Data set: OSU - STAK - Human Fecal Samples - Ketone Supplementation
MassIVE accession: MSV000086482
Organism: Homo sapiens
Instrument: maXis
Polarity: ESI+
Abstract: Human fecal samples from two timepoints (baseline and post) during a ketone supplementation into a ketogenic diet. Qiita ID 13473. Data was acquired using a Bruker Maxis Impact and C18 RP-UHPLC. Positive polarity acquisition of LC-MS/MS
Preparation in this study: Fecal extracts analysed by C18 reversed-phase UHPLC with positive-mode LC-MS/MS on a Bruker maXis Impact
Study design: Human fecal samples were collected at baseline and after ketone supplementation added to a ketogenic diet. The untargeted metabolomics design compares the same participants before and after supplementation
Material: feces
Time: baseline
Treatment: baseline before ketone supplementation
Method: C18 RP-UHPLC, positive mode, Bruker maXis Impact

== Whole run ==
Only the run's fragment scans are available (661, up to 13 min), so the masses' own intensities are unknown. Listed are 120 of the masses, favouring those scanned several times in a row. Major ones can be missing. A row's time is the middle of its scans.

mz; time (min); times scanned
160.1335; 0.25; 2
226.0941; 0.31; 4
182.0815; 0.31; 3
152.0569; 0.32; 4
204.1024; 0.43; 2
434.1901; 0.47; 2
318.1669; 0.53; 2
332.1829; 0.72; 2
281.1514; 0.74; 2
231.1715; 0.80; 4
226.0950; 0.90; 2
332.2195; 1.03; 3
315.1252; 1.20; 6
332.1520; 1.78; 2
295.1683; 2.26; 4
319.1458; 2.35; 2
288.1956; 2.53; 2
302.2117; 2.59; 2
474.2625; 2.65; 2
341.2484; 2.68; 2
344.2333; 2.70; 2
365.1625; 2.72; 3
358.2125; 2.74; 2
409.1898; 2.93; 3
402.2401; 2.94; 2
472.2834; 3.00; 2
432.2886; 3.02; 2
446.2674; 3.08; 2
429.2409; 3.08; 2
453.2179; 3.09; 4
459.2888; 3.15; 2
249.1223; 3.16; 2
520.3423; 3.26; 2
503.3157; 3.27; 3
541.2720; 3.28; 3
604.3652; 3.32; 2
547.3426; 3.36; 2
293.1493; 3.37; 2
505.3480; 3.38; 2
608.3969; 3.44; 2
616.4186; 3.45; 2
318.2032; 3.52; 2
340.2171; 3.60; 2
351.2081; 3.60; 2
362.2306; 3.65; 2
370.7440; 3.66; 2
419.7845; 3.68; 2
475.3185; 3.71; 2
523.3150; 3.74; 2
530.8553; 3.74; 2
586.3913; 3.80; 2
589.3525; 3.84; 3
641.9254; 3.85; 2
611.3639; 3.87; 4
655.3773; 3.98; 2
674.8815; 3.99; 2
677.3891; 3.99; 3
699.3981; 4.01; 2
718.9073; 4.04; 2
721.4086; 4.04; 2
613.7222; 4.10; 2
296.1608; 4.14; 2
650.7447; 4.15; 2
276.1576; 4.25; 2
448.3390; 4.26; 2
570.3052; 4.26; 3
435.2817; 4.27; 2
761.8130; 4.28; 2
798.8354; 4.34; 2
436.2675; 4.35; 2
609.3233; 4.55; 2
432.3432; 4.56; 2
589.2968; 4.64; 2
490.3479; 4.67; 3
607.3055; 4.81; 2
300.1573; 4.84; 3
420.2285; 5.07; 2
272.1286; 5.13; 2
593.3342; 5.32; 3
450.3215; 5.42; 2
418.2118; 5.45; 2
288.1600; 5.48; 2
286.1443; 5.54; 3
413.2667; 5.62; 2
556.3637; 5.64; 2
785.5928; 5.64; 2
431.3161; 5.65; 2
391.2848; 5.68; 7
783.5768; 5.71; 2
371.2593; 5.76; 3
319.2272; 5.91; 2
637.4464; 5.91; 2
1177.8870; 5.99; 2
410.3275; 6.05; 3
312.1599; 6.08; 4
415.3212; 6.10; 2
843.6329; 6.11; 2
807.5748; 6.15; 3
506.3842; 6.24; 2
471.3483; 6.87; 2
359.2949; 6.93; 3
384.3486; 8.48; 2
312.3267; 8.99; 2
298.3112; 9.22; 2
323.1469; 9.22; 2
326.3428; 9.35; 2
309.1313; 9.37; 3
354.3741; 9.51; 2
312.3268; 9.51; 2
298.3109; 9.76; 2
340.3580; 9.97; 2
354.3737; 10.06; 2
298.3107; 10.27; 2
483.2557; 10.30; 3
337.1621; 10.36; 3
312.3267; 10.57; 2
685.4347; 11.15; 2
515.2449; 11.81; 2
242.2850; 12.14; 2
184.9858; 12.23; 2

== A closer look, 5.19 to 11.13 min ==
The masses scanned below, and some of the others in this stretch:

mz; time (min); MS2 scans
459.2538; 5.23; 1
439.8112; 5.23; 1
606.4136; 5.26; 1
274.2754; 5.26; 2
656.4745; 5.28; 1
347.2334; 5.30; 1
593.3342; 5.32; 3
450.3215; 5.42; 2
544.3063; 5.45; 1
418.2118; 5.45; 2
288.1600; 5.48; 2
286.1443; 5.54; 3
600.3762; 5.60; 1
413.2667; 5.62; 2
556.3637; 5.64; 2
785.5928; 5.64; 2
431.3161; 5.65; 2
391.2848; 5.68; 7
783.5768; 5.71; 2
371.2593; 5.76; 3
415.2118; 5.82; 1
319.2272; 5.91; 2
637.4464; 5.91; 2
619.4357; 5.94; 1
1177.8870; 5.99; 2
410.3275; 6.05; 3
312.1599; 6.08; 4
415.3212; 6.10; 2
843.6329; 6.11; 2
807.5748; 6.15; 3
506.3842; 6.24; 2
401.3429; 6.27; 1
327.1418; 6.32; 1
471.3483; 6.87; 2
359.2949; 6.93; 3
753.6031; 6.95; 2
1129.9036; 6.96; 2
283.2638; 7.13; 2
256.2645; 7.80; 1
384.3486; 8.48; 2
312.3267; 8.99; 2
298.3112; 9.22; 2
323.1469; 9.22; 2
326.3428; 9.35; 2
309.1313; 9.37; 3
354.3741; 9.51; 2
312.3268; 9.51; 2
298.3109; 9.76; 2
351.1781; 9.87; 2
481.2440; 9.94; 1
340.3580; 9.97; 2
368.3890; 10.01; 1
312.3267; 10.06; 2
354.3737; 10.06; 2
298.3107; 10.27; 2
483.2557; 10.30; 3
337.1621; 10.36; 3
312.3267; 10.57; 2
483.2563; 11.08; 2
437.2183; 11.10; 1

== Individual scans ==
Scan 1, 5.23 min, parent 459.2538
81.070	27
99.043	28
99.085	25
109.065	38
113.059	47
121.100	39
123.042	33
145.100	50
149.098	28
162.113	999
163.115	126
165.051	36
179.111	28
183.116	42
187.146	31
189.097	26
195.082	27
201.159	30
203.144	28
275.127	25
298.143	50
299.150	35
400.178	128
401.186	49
Precursor loses C3H9N to 400.178. Low-mass fragments fit 162.113 C7H16NO3+.

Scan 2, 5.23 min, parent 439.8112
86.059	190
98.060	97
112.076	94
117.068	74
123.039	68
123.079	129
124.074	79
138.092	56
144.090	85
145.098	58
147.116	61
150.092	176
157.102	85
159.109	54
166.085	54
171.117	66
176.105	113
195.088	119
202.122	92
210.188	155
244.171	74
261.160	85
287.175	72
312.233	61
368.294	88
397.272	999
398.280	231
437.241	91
Low-mass fragments fit 171.117 C13H15+, 157.102 C12H13+, 147.116 C11H15+, 112.076 C6H10NO+, 86.059 C4H8NO+.

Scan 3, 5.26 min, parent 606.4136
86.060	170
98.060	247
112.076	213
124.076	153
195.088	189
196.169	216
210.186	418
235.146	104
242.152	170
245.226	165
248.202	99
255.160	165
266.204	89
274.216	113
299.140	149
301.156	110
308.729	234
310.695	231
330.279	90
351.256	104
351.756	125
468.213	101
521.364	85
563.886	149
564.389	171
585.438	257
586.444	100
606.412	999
Low-mass fragments fit 112.076 C6H10NO+, 86.060 C4H8NO+.

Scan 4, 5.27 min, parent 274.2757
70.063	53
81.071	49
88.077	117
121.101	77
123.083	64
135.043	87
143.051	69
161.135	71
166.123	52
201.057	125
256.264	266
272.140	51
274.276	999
Best ion formula, uncertain: C16H36NO2+.

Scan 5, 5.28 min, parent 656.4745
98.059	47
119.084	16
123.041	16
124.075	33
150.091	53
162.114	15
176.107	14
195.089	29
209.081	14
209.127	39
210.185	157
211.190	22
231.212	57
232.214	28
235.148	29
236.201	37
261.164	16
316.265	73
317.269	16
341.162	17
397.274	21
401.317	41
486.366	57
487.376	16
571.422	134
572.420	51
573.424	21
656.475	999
Low-mass fragments fit 150.091 C9H12NO+.

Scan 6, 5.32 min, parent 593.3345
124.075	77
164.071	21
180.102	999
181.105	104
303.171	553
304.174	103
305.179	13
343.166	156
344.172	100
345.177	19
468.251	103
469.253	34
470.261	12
[M+H]+ of C33H44N4O6; best candidate, uncertain: Urobilinogen, CCC1=C(C)C(Cc2[nH]c(Cc3[nH]c(CC4NC(=O)C(C)=C4CC)c(C)c3CCC(=O)O)c(CCC(=O)O)c2C)NC1=O. (p = 0.69). Class: Tetrapyrroles and derivatives.
Peaks:
  m/z 344.172 C19H24N2O4+•
  m/z 343.166 C19H23N2O4+
  m/z 303.171 C17H23N2O3+
  m/z 180.102 C10H14NO2+
  m/z 124.075 C7H10NO+
Ranked candidates for C33H44N4O6 [M+H]+:
  69% Urobilinogen, CCC1=C(C)C(Cc2[nH]c(Cc3[nH]c(CC4NC(=O)C(C)=C4CC)c(C)c3CCC(=O)O)c(CCC(=O)O)c2C)NC1=O
  6% CCC1=C(C)C(Cc2[nH]c(Cc3[nH]c(CC4NC(=O)C(CC)=C4C)c(C)c3CCC(=O)O)c(CCC(=O)O)c2C)NC1=O
  25% something else

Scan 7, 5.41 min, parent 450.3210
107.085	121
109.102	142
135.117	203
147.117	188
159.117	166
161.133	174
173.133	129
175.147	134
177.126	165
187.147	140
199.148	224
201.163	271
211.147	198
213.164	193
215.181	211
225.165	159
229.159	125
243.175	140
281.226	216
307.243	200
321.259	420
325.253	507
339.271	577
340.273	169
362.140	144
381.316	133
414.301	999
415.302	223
Likely glycodeoxycholic acid, CC(CCC(=O)NCC(=O)O)C1CCC2C3CCC4CC(O)CCC4(C)C3CC(O)C12C (C26H43NO5, [M+H]+). (p = 0.81). Class: Steroids and steroid derivatives.
Peaks:
  m/z 414.301 C26H40NO3+
  m/z 325.253 C23H33O+
  m/z 321.259 C24H33+
  m/z 307.243 C23H31+
  m/z 243.175 C17H23O+
  m/z 229.159 C16H21O+
  m/z 213.164 C16H21+
  m/z 211.147 C16H19+
  m/z 201.163 C15H21+
  m/z 199.148 C15H19+
  m/z 187.147 C14H19+
  m/z 177.126 C12H17O+
  m/z 175.147 C13H19+
  m/z 173.133 C13H17+
  m/z 161.133 C12H17+
  m/z 159.117 C12H15+
  m/z 147.117 C11H15+
  m/z 135.117 C10H15+
  m/z 109.102 C8H13+
  m/z 107.085 C8H11+
Ranked candidates for C26H43NO5 [M+H]+:
  81% glycodeoxycholic acid, CC(CCC(=O)NCC(=O)O)C1CCC2C3CCC4CC(O)CCC4(C)C3CC(O)C12C
  19% something else

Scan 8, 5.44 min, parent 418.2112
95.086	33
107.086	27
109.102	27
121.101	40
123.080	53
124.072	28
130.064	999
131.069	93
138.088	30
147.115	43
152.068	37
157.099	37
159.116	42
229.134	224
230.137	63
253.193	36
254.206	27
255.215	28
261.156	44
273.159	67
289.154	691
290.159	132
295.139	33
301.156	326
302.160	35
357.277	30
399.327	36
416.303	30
Ion C25H28N3O3+, likely [M+H]+ of C25H27N3O3; structure open. (p = 0.86).
Peaks:
  m/z 289.154 C16H21N2O3+
  m/z 273.159 C16H21N2O2+
  m/z 229.134 C14H17N2O+
  m/z 159.116 C12H15+
  m/z 130.064 C9H8N+
  m/z 123.080 C8H11O+
  m/z 121.101 C9H13+

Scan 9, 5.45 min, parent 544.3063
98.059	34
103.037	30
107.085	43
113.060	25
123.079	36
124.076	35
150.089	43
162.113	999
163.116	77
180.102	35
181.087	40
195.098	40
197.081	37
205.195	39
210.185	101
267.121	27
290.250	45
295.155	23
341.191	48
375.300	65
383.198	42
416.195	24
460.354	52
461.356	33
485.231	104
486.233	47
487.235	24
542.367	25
Precursor loses C3H9N to 485.231. Low-mass fragments fit 162.113 C7H16NO3+.

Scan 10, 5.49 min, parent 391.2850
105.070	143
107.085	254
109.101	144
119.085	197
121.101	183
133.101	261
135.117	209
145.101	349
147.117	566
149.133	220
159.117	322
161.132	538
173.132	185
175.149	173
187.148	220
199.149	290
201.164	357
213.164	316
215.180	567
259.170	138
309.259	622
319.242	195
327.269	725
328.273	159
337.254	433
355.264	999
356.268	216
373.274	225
[M+H]+ of 12-Ketolithocholic acid (C24H38O4); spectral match. CC(CCC(=O)O)C1CCC2C3CCC4CC(O)CCC4(C)C3CC(=O)C12C.
Peaks:
  m/z 373.274 C24H37O3+
  m/z 355.264 C24H35O2+
  m/z 337.254 C24H33O+
  m/z 327.269 C23H35O+
  m/z 319.242 C24H31+
  m/z 309.259 C23H33+
  m/z 259.170 C17H23O2+
  m/z 215.180 C16H23+
  m/z 213.164 C16H21+
  m/z 201.164 C15H21+
  m/z 199.149 C15H19+
  m/z 187.148 C14H19+
  m/z 175.149 C13H19+
  m/z 173.132 C13H17+
  m/z 161.132 C12H17+
  m/z 159.117 C12H15+
  m/z 149.133 C11H17+
  m/z 147.117 C11H15+
  m/z 145.101 C11H13+
  m/z 135.117 C10H15+
  m/z 133.101 C10H13+
  m/z 121.101 C9H13+
  m/z 119.085 C9H11+
  m/z 109.101 C8H13+
  m/z 107.085 C8H11+
  m/z 105.070 C8H9+

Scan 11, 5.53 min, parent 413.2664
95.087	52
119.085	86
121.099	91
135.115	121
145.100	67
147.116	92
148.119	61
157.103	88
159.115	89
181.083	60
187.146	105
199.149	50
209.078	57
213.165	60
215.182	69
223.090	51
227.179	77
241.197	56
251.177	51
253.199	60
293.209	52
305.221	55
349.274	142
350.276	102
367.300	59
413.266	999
Comes out with scan 10, and the two masses fit one molecule, C24H38O4, as [M+H]+ there and [M+Na]+ here. So this ion is probably C24H38NaO4+.
Peaks:
  m/z 413.266 C24H38NaO4+ precursor
  m/z 349.274 C22H37O3+
  m/z 227.179 C17H23+
  m/z 209.078 C9H14NaO4+
  m/z 199.149 C15H19+
  m/z 181.083 C8H14NaO3+
  m/z 147.116 C11H15+
  m/z 145.100 C11H13+
  m/z 135.115 C10H15+
  m/z 119.085 C9H11+
Ranked candidates for C24H38O4 [M+Na]+:
  47% Apocholic acid, CC(CCC(=O)O)C1CCC2=C3CCC4CC(O)CCC4(C)C3CC(O)C21C
  53% something else

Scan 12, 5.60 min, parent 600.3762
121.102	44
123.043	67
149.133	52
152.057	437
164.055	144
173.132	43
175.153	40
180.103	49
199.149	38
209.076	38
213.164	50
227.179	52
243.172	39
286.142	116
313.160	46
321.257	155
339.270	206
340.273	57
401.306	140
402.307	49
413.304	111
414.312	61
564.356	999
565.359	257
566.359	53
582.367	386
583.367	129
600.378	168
Precursor loses H2O to 582.367, 2 H2O to 564.356. Low-mass fragments fit 149.133 C11H17+.

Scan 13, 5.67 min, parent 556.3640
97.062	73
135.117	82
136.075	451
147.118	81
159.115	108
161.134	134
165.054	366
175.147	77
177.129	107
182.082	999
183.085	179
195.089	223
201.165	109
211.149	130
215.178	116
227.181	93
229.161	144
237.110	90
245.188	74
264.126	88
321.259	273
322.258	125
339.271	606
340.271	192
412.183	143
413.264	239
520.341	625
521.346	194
The ion is C33H50NO6+. This scan alone may not settle the call.

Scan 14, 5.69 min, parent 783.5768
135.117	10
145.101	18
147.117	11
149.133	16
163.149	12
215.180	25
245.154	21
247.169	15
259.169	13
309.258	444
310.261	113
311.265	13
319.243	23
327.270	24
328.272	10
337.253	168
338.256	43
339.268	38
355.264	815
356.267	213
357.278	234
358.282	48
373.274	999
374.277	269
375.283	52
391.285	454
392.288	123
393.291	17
Tentatively CC(CCC(=O)O)C1CCC2C3C(O)CC4CC(OC(=O)CCC(C)C5CCC6C7C(O)CC8CC(O)CCC8(C)C7CC(O)C56C)CCC4(C)C3CCC12C or a related isomer (C48H78O8, [M+H]+). This scan alone may not settle the call. (p = 0.50).
Peaks:
  m/z 391.285 C24H39O4+
  m/z 373.274 C24H37O3+
  m/z 357.278 C24H37O2+
  m/z 355.264 C24H35O2+
  m/z 337.253 C24H33O+
  m/z 309.258 C23H33+
Ranked candidates for C48H78O8 [M+H]+:
  27% CC(CCC(=O)O)C1CCC2C3C(O)CC4CC(OC(=O)CCC(C)C5CCC6C7C(O)CC8CC(O)CCC8(C)C7CC(O)C56C)CCC4(C)C3CCC12C
  7% CC(CCC(=O)OC1CCC2(C)C(C1)CC(O)C1C2CC(O)C2(C)C(C(C)CCC(=O)O)CCC12)C1CCC2C3CCC4CC(O)CCC4(C)C3CC(O)C12C
  5% CC(CCC(=O)OC1CCC2(C)C(C1)CC(O)C1C2CC(O)C2(C)C(C(C)CCC(=O)O)CCC12)C1CCC2C3C(O)CC4CC(O)CCC4(C)C3CCC12C
  61% something else

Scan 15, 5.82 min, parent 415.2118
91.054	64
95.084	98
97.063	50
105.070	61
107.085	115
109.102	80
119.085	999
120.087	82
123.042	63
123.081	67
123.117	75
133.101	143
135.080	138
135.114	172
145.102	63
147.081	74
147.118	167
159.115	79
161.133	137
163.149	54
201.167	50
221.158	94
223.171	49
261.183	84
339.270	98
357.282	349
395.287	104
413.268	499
Best ion formula, uncertain: C24H31O6+. (p = 0.85).
Peaks:
  m/z 261.183 C17H25O2+
  m/z 163.149 C12H19+
  m/z 161.133 C12H17+
  m/z 147.081 C10H11O+
  m/z 145.102 C11H13+
  m/z 135.080 C9H11O+
  m/z 133.101 C10H13+
  m/z 123.117 C9H15+
  m/z 119.085 C9H11+
  m/z 107.085 C8H11+
  m/z 105.070 C8H9+
  m/z 95.084 C7H11+
  m/z 91.054 C7H7+
Ranked candidates for C24H32O7 [M+H-H2O]+:
  15% COCC(Cc1ccc(OC)c(OC)c1)C(COC)Cc1cc(OC)c2c(c1)OCO2
  85% something else

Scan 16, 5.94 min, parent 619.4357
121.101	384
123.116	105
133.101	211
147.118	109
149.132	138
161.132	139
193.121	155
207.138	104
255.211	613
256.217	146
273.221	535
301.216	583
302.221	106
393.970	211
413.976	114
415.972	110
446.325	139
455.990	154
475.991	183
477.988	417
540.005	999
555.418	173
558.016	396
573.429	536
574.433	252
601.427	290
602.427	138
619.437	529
Best ion formula, uncertain: C40H59O5+. (p = 0.85).
Peaks:
  m/z 619.437 C40H59O5+ precursor
  m/z 601.427 C40H57O4+
  m/z 573.429 C39H57O3+
  m/z 555.418 C39H55O2+
  m/z 301.216 C20H29O2+
  m/z 273.221 C19H29O+
  m/z 256.217 C19H28+•
  m/z 255.211 C19H27+
  m/z 207.138 C13H19O2+
  m/z 193.121 C12H17O2+
  m/z 161.132 C12H17+
  m/z 149.132 C11H17+
  m/z 147.118 C11H15+
  m/z 133.101 C10H13+
  m/z 123.116 C9H15+
  m/z 121.101 C9H13+

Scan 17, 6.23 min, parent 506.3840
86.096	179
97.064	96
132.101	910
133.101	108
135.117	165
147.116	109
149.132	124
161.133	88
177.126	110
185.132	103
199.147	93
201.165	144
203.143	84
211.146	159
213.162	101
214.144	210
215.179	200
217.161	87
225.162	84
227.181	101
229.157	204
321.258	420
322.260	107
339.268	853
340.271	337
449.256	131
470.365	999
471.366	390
[M+H]+ of C30H51NO5; probably leucinodeoxycholic acid, CC(C)CC(NC(=O)CCC(C)C1CCC2C3CCC4CC(O)CCC4(C)C3CC(O)C12C)C(=O)O or a near isomer. (p = 0.75). Class: Steroids and steroid derivatives.
Peaks:
  m/z 470.365 C30H48NO3+
  m/z 229.157 C16H21O+
  m/z 215.179 C16H23+
  m/z 214.144 C11H20NO3+
  m/z 203.143 C14H19O+
  m/z 199.147 C15H19+
  m/z 185.132 C14H17+
  m/z 177.126 C12H17O+
  m/z 161.133 C12H17+
  m/z 149.132 C11H17+
  m/z 147.116 C11H15+
  m/z 135.117 C10H15+
  m/z 133.101 C10H13+
  m/z 132.101 C6H14NO2+
  m/z 97.064 C6H9O+
  m/z 86.096 C5H12N+

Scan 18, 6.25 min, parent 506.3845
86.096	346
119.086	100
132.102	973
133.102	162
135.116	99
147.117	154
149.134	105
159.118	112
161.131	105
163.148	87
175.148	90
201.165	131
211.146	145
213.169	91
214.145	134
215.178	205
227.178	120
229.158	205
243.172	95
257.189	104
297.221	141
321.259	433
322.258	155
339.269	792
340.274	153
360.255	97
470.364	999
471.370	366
[M+H]+ of C30H51NO5; probably leucinodeoxycholic acid, CC(C)CC(NC(=O)CCC(C)C1CCC2C3CCC4CC(O)CCC4(C)C3CC(O)C12C)C(=O)O or a near isomer. (p = 0.74). Class: Steroids and steroid derivatives.
Peaks:
  m/z 471.370 C30H49NO3+•
  m/z 470.364 C30H48NO3+
  m/z 360.255 C22H34NO3+
  m/z 322.258 C16H36NO5+
  m/z 257.189 C18H25O+
  m/z 229.158 C16H21O+
  m/z 227.178 C17H23+
  m/z 215.178 C16H23+
  m/z 211.146 C16H19+
  m/z 201.165 C15H21+
  m/z 175.148 C13H19+
  m/z 163.148 C12H19+
  m/z 161.131 C12H17+
  m/z 159.118 C12H15+
  m/z 147.117 C11H15+
  m/z 135.116 C10H15+
  m/z 132.102 C6H14NO2+
  m/z 119.086 C9H11+
  m/z 86.096 C5H12N+

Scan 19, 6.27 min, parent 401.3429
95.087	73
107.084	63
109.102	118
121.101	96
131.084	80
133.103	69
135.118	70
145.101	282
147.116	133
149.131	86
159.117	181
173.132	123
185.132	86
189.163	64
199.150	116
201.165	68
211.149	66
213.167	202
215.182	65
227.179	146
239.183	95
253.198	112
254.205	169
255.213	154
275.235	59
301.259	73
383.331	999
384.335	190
[M+H-2H2O]+ of C27H48O4; probably 5beta-cholestane-3alpha,7alpha,12alpha,26-tetrol, CC(CO)CCCC(C)C1CCC2C3C(O)CC4CC(O)CCC4(C)C3CC(O)C12C or a near isomer. (p = 0.74). Class: Steroids and steroid derivatives.
Peaks:
  m/z 383.331 C27H43O+
  m/z 275.235 C19H31O+
  m/z 227.179 C17H23+
  m/z 211.149 C16H19+
  m/z 189.163 C14H21+
  m/z 185.132 C14H17+
  m/z 173.132 C13H17+
  m/z 159.117 C12H15+
  m/z 149.131 C11H17+
  m/z 147.116 C11H15+
  m/z 145.101 C11H13+
  m/z 135.118 C10H15+
  m/z 121.101 C9H13+

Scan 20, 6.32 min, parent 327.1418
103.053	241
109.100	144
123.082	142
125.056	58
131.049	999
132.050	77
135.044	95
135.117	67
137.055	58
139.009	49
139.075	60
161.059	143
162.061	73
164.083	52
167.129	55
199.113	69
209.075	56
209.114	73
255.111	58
Low-mass fragments fit 135.117 C10H15+.

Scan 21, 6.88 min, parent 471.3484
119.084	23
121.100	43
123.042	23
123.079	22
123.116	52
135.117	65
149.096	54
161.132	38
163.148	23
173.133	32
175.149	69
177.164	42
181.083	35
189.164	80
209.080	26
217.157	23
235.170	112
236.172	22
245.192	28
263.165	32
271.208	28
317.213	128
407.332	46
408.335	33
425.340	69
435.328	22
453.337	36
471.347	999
Likely enoxolone, CC1(C(=O)O)CCC2(C)CCC3(C)C(=CC(=O)C4C5(C)CCC(O)C(C)(C)C5CCC43C)C2C1 (C30H46O4, [M+H]+). (p = 0.83).
Peaks:
  m/z 471.347 C30H47O4+ precursor
  m/z 453.337 C30H45O3+
  m/z 425.340 C29H45O2+
  m/z 408.335 C29H44O+•
  m/z 407.332 C29H43O+
  m/z 263.165 C16H23O3+
  m/z 235.170 C15H23O2+
  m/z 217.157 C15H21O+
  m/z 209.080 C11H13O4+
  m/z 189.164 C14H21+
  m/z 177.164 C13H21+
  m/z 173.133 C13H17+
  m/z 163.148 C12H19+
  m/z 161.132 C12H17+
  m/z 149.096 C10H13O+
  m/z 135.117 C10H15+
  m/z 123.116 C9H15+
  m/z 123.079 C8H11O+
  m/z 121.100 C9H13+
Ranked candidates for C30H46O4 [M+H]+:
  83% enoxolone, CC1(C(=O)O)CCC2(C)CCC3(C)C(=CC(=O)C4C5(C)CCC(O)C(C)(C)C5CCC43C)C2C1
  17% something else

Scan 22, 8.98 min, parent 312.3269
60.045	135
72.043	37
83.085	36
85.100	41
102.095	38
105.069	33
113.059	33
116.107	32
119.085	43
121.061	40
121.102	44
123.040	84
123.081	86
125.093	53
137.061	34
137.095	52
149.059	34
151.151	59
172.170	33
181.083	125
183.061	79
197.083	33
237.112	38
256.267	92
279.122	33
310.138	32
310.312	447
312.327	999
Ion C20H42NO+, likely [M+H]+ of C20H41NO; structure open.

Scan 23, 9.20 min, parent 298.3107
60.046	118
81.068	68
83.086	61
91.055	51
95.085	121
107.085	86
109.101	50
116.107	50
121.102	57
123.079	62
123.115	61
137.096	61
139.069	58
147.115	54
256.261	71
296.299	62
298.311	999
Ion C19H40NO+, likely [M+H]+ of C19H39NO; structure open.

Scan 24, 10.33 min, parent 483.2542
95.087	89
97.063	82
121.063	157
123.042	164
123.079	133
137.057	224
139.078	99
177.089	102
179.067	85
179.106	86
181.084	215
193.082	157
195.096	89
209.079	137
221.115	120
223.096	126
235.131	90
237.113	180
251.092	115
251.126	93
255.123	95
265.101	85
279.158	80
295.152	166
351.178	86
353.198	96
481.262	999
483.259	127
No confident match or formula.

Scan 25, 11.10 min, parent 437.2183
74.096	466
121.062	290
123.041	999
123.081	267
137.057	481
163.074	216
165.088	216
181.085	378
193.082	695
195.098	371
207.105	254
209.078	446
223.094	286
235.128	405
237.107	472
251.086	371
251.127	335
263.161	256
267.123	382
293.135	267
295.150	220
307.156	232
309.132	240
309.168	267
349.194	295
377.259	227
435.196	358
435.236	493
Best ion formula, uncertain: C23H33O8+. Some main peaks are unassigned, so the spectrum may be mixed.

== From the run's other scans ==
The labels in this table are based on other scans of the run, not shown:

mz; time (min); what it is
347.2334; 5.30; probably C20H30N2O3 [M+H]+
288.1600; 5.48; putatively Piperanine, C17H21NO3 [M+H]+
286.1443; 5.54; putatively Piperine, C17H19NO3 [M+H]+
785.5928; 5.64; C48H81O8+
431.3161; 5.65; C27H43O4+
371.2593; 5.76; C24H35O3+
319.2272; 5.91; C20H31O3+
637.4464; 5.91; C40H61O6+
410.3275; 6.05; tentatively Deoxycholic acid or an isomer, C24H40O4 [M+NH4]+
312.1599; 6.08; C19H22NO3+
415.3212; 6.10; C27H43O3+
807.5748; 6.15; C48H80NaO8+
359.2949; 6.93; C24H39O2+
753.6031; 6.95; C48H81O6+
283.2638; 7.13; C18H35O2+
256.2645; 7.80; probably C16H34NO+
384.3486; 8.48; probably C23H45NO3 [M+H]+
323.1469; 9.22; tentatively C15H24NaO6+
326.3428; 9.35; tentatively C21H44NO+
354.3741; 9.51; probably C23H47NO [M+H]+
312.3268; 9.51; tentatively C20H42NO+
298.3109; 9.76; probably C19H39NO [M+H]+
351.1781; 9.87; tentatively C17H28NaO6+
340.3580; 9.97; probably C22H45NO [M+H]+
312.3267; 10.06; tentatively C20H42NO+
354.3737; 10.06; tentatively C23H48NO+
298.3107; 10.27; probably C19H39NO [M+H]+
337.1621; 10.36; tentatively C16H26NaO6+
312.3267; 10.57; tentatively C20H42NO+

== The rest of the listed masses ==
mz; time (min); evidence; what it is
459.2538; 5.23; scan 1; unknown
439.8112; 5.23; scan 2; unknown
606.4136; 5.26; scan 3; unknown
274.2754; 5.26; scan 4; tentatively C16H36NO2+
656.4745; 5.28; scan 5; unknown
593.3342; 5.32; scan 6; tentatively Urobilinogen, C33H44N4O6 [M+H]+
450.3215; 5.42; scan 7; likely glycodeoxycholic acid, C26H43NO5 [M+H]+
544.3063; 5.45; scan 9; unknown
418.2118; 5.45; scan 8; probably C25H27N3O3 [M+H]+
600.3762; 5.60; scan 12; unknown
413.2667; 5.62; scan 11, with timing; probably [M+Na]+ of the molecule that gives 391.2848 (putatively 12-Ketolithocholic acid)
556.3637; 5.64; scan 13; probably C33H50NO6+
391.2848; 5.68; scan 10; putatively 12-Ketolithocholic acid, C24H38O4 [M+H]+
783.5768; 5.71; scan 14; tentatively CC(CCC(=O)O)C1CCC2C3C(O)CC4CC(OC(=O)CCC(C)C5CCC6C7C(O)CC8CC(O)CCC8(C)C7CC(O)C56C)CCC4(C)C3CCC12C or an isomer, C48H78O8 [M+H]+
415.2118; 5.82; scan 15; tentatively C24H31O6+
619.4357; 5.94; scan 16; tentatively C40H59O5+
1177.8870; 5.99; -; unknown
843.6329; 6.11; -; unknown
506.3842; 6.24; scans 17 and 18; likely leucinodeoxycholic acid or an isomer, C30H51NO5 [M+H]+
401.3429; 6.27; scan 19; likely 5beta-cholestane-3alpha,7alpha,12alpha,26-tetrol or an isomer, C27H48O4 [M+H-2H2O]+
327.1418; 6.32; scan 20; unknown
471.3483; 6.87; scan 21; likely enoxolone, C30H46O4 [M+H]+
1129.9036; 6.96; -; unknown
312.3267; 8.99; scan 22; probably C20H41NO [M+H]+
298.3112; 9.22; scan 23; probably C19H39NO [M+H]+
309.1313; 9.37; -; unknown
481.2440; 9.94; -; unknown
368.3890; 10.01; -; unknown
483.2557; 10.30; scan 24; unknown
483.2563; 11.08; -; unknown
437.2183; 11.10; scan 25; tentatively C23H33O8+ (the spectrum may be mixed)

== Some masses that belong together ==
- At 5.68 min, 2 masses probably come from one molecule, putatively 12-Ketolithocholic acid (C24H38O4): 391.2848 [M+H]+ and 413.2667 [M+Na]+.